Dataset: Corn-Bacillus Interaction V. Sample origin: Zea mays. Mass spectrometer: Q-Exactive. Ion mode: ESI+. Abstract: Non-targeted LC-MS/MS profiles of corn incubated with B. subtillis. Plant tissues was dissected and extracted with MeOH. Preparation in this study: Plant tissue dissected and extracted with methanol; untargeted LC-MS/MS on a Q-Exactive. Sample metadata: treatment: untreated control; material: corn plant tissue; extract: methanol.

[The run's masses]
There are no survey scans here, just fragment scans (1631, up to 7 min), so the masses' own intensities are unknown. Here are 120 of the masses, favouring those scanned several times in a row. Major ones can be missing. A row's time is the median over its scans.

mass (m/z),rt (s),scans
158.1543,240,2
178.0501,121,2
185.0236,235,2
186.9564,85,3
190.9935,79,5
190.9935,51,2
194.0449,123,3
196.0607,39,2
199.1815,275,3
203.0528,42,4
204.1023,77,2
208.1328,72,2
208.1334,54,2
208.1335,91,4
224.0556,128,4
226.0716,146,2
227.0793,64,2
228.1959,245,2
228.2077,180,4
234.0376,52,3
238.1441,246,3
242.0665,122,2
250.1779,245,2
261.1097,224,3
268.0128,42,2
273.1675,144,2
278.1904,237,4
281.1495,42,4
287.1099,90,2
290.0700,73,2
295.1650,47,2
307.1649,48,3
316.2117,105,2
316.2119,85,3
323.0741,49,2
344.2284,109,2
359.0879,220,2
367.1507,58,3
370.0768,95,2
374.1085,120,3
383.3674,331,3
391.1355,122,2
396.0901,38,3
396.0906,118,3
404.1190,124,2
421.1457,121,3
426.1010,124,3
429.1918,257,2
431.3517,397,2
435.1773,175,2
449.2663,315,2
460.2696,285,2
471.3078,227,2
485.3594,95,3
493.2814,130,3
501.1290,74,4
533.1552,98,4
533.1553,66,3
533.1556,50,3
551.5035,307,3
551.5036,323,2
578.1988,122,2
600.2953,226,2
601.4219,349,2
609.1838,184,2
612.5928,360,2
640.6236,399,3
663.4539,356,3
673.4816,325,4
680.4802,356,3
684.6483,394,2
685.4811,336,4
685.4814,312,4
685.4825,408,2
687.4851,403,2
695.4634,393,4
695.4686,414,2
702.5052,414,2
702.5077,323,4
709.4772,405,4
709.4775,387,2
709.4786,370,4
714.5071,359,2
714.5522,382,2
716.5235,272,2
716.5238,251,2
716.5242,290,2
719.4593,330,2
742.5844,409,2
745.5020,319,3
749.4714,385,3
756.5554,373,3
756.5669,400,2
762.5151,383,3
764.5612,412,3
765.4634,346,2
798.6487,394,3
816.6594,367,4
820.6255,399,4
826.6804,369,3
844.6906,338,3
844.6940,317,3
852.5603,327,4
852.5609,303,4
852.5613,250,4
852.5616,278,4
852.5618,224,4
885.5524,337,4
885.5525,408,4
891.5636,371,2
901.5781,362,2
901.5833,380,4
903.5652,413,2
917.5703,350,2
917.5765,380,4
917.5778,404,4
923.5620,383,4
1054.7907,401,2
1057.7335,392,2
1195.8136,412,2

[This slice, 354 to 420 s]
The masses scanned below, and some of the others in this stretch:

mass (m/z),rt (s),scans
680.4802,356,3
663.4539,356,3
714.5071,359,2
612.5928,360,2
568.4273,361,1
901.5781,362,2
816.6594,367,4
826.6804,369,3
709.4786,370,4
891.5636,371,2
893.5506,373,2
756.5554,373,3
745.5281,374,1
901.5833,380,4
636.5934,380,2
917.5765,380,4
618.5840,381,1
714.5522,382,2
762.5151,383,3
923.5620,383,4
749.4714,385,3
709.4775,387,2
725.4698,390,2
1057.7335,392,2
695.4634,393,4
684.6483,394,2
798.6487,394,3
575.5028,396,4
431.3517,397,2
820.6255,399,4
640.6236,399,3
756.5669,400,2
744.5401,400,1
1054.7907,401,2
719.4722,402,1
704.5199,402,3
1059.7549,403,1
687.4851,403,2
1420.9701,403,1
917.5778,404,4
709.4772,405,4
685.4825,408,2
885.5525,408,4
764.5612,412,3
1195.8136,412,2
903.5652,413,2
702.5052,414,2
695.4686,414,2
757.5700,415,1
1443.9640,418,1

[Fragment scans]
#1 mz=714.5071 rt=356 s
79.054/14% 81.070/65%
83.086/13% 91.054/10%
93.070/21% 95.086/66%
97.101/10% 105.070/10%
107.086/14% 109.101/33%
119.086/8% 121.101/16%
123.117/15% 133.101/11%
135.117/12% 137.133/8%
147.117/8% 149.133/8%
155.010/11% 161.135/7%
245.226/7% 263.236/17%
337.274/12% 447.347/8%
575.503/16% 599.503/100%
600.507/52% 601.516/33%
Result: Best ion formula, uncertain: C39H73NO8P+. (p = 0.83).
Peaks: 575.503 C37H67O4+ (C2H6NO4P lost); 447.347 C28H47O4+; 337.274 C21H37O3+; 263.236 C18H31O+; 245.226 C18H29+; 155.010 C3H8O5P+; 149.133 C11H17+; 147.117 C11H15+; 137.133 C10H17+; 135.117 C10H15+; 133.101 C10H13+; 123.117 C9H15+; 121.101 C9H13+; 119.086 C9H11+; 109.101 C8H13+; 107.086 C8H11+; 105.070 C8H9+; 97.101 C7H13+; 95.086 C7H11+; 93.070 C7H9+; 91.054 C7H7+; 83.086 C6H11+; 81.070 C6H9+; 79.054 C6H7+

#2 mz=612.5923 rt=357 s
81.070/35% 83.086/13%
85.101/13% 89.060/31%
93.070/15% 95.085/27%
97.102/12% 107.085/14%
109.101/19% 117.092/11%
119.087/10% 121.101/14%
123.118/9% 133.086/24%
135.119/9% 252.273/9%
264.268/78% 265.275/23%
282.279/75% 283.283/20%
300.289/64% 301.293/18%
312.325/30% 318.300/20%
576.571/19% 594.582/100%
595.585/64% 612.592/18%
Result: Probably Cer 38:0;O3, C38H77NO4, as [M+H]+. (p = 0.79).
Peaks: 612.592 C38H78NO4+ (precursor); 594.582 C38H76NO3+ (H2O lost); 576.571 C38H74NO2+ (2 H2O lost); 318.300 C18H40NO3+; 312.325 C20H42NO+; 300.289 C18H38NO2+; 282.279 C18H36NO+; 264.268 C18H34N+; 121.101 C9H13+; 109.101 C8H13+; 107.085 C8H11+; 95.085 C7H11+; 93.070 C7H9+; 85.101 C6H13+; 83.086 C6H11+; 81.070 C6H9+

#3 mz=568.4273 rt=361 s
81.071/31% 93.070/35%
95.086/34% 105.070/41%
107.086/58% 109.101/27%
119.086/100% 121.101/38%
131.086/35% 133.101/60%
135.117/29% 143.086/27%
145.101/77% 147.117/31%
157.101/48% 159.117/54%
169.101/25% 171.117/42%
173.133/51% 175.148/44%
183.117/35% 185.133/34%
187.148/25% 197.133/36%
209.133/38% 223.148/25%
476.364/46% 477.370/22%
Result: Low-mass fragments fit 173.133 C13H17+, 171.117 C13H15+, 169.101 C13H13+, 159.117 C12H15+, 157.101 C12H13+, 147.117 C11H15+, 145.101 C11H13+, 143.086 C11H11+, 135.117 C10H15+, 133.101 C10H13+, 131.086 C10H11+, 121.101 C9H13+, 119.086 C9H11+, 109.101 C8H13+, 107.086 C8H11+, 105.070 C8H9+, 95.086 C7H11+, 93.070 C7H9+, 81.071 C6H9+. Ranked ion formulas (unconfirmed): C36H59NO2P+, score 0.11. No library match.

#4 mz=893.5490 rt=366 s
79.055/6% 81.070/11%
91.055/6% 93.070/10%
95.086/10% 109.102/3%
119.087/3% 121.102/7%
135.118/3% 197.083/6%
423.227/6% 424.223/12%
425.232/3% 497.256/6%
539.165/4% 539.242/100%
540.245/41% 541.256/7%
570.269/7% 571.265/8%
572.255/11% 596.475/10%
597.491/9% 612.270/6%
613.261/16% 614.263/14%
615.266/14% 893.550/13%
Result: Low-mass fragments fit 95.086 C7H11+, 93.070 C7H9+, 91.055 C7H7+, 81.070 C6H9+, 79.055 C6H7+. No formula scored well. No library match.

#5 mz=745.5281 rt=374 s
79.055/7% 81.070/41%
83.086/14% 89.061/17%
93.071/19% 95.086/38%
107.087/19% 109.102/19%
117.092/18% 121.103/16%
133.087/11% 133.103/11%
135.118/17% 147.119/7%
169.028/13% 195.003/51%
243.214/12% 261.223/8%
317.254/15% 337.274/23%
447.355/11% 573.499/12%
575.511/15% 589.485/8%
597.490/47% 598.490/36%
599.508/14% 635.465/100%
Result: Low-mass fragments fit 95.086 C7H11+, 89.061 C4H9O2+, 83.086 C6H11+, 81.070 C6H9+, 79.055 C6H7+. No formula scored well. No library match.

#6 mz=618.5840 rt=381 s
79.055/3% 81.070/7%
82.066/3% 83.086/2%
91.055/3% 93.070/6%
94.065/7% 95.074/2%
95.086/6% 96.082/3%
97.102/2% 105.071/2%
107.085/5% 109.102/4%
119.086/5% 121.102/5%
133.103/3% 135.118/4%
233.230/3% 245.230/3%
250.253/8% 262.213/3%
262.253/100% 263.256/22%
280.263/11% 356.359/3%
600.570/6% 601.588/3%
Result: A weak lead: Cer 40:3;O2, C40H75NO3, [M+H]+. (p = 0.58).
Peaks: 600.570 C40H74NO2+ (H2O lost); 280.263 C18H34NO+; 262.253 C18H32N+; 250.253 C17H32N+; 119.086 C9H11+; 107.085 C8H11+; 95.086 C7H11+; 94.065 C6H8N+; 93.070 C7H9+; 81.070 C6H9+

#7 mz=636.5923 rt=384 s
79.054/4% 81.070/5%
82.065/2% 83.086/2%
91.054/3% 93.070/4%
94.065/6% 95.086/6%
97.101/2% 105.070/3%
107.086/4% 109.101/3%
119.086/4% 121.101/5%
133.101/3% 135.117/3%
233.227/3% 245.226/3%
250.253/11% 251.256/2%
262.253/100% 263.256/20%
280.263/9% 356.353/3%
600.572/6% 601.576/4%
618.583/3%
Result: A weak lead: Cer 40:2;O3, C40H77NO4, [M+H]+. (p = 0.53).
Peaks: 600.572 C40H74NO2+ (2 H2O lost); 280.263 C18H34NO+; 262.253 C18H32N+; 250.253 C17H32N+; 121.101 C9H13+; 119.086 C9H11+; 95.086 C7H11+; 94.065 C6H8N+; 93.070 C7H9+; 81.070 C6H9+; 79.054 C6H7+

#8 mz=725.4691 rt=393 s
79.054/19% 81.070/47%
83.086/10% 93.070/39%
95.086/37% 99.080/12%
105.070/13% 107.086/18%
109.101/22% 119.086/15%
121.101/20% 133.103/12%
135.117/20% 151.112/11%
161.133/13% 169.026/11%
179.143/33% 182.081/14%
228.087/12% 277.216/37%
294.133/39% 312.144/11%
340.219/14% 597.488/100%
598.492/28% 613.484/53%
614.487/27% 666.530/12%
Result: Low-mass fragments fit 161.133 C12H17+, 151.112 C10H15O+, 135.117 C10H15+, 121.101 C9H13+, 119.086 C9H11+, 109.101 C8H13+, 107.086 C8H11+, 105.070 C8H9+, 95.086 C7H11+, 93.070 C7H9+, 83.086 C6H11+, 81.070 C6H9+, 79.054 C6H7+. No formula scored well. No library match.

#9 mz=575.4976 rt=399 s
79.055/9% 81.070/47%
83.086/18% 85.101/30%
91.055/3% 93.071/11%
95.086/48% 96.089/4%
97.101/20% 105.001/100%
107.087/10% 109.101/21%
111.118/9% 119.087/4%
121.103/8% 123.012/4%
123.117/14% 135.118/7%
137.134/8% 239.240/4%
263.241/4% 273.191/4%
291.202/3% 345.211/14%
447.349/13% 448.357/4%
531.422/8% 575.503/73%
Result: Low-mass fragments fit 123.117 C9H15+, 109.101 C8H13+, 97.101 C7H13+, 95.086 C7H11+, 93.071 C7H9+, 85.101 C6H13+, 83.086 C6H11+, 81.070 C6H9+, 79.055 C6H7+. No formula scored well. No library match.

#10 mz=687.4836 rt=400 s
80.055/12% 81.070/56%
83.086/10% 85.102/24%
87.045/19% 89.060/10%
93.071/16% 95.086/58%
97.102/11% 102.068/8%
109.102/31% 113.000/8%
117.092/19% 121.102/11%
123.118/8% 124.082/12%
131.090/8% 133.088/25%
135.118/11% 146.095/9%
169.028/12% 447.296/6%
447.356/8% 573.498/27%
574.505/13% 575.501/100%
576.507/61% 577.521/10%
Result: Low-mass fragments fit 117.092 C6H13O2+, 97.102 C7H13+, 95.086 C7H11+, 93.071 C7H9+, 89.060 C4H9O2+, 87.045 C4H7O2+, 83.086 C6H11+, 81.070 C6H9+. No formula scored well. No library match.

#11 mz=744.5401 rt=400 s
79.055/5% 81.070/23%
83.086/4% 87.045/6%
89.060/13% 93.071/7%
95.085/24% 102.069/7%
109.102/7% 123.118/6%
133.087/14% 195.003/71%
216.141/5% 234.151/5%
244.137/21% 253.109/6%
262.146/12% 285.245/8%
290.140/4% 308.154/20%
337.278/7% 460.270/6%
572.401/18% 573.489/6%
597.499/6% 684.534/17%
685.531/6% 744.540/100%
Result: Low-mass fragments fit 109.102 C8H13+, 95.085 C7H11+, 93.071 C7H9+, 89.060 C4H9O2+, 87.045 C4H7O2+, 83.086 C6H11+, 81.070 C6H9+, 79.055 C6H7+. No formula scored well. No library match.

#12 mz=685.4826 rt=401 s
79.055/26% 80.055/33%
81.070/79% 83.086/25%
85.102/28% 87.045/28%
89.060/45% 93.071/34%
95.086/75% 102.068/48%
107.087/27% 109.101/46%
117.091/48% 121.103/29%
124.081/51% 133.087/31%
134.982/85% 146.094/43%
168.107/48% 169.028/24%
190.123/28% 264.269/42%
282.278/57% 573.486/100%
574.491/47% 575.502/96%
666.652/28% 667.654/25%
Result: A weak lead: PA 35:3, C38H69O8P, [M+H]+. (p = 0.50).
Peaks: 575.502 C37H67O4+ (CH3O4P lost); 573.486 C37H65O4+ (CH5O4P lost); 117.091 C6H13O2+; 109.101 C8H13+; 95.086 C7H11+; 93.071 C7H9+; 87.045 C4H7O2+; 85.102 C6H13+; 83.086 C6H11+; 81.070 C6H9+; 79.055 C6H7+

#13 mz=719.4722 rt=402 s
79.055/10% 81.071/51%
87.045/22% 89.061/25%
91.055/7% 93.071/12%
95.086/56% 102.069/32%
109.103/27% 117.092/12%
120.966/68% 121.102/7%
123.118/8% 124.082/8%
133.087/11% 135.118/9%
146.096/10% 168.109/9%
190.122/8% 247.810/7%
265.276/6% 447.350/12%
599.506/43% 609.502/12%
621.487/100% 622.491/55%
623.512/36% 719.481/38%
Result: Low-mass fragments fit 146.096 C10H12N+, 135.118 C10H15+, 123.118 C9H15+, 121.102 C9H13+, 95.086 C7H11+, 93.071 C7H9+, 91.055 C7H7+, 89.061 C4H9O2+, 87.045 C4H7O2+, 79.055 C6H7+. No formula scored well. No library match.

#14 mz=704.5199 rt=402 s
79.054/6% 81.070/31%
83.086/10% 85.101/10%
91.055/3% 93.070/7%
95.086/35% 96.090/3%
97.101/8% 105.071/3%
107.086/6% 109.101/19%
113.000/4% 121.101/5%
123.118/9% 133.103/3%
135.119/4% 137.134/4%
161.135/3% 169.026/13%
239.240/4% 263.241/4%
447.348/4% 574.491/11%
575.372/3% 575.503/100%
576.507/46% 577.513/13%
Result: [M+NH4]+ of C38H71O8P; a weak lead is CCCCCC=CCC=CCCCCCCCC(=O)OC(COC(=O)CCCCCCCCCCCCCCC)COP(=O)(O)OC or something close to it. (p = 0.54). Likely class: Glycerophospholipids.
Peaks: 575.503 C37H67O4+; 169.026 C4H10O5P+; 121.101 C9H13+; 113.000 CH6O4P+; 109.101 C8H13+; 107.086 C8H11+; 97.101 C7H13+; 95.086 C7H11+; 93.070 C7H9+; 85.101 C6H13+; 83.086 C6H11+; 81.070 C6H9+; 79.054 C6H7+

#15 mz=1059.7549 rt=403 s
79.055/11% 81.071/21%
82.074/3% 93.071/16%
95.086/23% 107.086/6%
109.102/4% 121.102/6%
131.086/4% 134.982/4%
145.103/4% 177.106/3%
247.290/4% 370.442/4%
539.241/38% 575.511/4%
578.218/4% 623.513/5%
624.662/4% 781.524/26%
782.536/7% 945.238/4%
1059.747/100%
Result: Low-mass fragments fit 131.086 C10H11+, 121.102 C9H13+, 107.086 C8H11+, 95.086 C7H11+, 93.071 C7H9+, 81.071 C6H9+, 79.055 C6H7+. No formula scored well. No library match.

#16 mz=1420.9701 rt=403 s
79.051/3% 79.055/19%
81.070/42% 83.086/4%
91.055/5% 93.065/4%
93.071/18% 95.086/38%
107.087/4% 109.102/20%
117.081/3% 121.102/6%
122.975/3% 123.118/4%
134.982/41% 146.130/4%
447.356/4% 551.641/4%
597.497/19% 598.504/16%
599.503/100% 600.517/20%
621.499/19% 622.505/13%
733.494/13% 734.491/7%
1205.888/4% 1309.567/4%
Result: Low-mass fragments fit 95.086 C7H11+, 93.071 C7H9+, 91.055 C7H7+, 81.070 C6H9+, 79.055 C6H7+. No formula scored well. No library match.

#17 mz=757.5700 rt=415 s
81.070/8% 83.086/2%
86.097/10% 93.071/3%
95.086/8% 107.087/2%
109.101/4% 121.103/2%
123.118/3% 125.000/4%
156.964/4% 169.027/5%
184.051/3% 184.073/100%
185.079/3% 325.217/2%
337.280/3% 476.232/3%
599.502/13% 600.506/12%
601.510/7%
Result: Low-mass fragments fit 95.086 C7H11+, 86.097 C5H12N+, 81.070 C6H9+. No formula scored well. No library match.

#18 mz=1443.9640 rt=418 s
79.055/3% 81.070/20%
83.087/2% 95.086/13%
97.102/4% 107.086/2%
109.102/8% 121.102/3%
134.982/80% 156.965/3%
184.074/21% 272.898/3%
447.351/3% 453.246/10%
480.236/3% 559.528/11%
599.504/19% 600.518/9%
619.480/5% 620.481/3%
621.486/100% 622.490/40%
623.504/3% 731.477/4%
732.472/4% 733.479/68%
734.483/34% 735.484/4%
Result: Best ion formula, uncertain: C80H142NaO16P2+. Another ion of the same compound would help confirm this. Some main peaks are unassigned, so the spectrum may be mixed.

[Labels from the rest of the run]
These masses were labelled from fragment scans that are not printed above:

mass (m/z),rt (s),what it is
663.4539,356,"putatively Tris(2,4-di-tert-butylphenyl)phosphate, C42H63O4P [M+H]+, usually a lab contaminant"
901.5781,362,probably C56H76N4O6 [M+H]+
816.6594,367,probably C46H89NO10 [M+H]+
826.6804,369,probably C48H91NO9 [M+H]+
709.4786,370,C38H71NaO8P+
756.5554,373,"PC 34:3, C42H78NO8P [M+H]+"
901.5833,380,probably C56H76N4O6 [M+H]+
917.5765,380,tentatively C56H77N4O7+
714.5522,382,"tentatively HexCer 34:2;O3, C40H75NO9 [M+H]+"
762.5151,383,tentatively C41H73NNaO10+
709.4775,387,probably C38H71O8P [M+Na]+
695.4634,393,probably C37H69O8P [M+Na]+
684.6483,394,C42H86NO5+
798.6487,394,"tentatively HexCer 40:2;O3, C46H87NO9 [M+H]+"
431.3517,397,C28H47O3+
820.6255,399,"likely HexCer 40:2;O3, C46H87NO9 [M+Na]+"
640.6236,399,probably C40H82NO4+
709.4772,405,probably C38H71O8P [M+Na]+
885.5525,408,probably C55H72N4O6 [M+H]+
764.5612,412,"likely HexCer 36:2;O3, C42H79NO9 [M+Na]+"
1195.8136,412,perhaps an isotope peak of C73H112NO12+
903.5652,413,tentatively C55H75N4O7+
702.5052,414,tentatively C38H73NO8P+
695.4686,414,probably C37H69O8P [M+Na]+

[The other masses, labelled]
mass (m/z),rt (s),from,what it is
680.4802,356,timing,"probably [M+NH4]+ of the molecule that gives 663.4539 (putatively Tris(2,4-di-tert-butylphenyl)phosphate), usually a lab contaminant"
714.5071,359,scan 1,tentatively C39H73NO8P+
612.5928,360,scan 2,"likely Cer 38:0;O3, C38H77NO4 [M+H]+"
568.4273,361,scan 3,unassigned
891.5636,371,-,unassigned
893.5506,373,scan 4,unassigned
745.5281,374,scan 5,unassigned
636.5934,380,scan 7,"tentatively Cer 40:2;O3, C40H77NO4 [M+H]+"
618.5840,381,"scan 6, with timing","tentatively Cer 40:3;O2, C40H75NO3 [M+H]+, though it may just be [M+H-H2O]+ of the molecule that gives 636.5934 (tentatively Cer 40:2;O3)"
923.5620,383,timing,probably [M+Na]+ of the molecule that gives 901.5833 (C56H76N4O6)
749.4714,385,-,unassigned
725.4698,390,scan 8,unassigned
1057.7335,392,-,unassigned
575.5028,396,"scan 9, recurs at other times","unassigned (perhaps background, or a peak's tail)"
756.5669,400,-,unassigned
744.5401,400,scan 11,unassigned
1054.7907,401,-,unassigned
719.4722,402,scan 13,unassigned
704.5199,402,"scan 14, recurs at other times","tentatively CCCCCC=CCC=CCCCCCCCC(=O)OC(COC(=O)CCCCCCCCCCCCCCC)COP(=O)(O)OC or an isomer, C38H71O8P [M+NH4]+ (perhaps background, or a peak's tail)"
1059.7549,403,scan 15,unassigned
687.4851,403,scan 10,unassigned
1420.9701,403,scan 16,unassigned
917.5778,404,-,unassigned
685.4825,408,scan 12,"tentatively PA 35:3, C38H69O8P [M+H]+"
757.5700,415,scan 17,unassigned
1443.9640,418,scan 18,tentatively C80H142NaO16P2+ (the spectrum may be mixed)

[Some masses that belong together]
- At 356 s, 2 masses probably come from one molecule, putatively Tris(2,4-di-tert-butylphenyl)phosphate (C42H63O4P), usually a lab contaminant: 663.4539 [M+H]+ and 680.4802 [M+NH4]+.
- At 380 s, 2 masses probably come from one molecule, C56H76N4O6: 901.5833 [M+H]+ and 923.5620 [M+Na]+.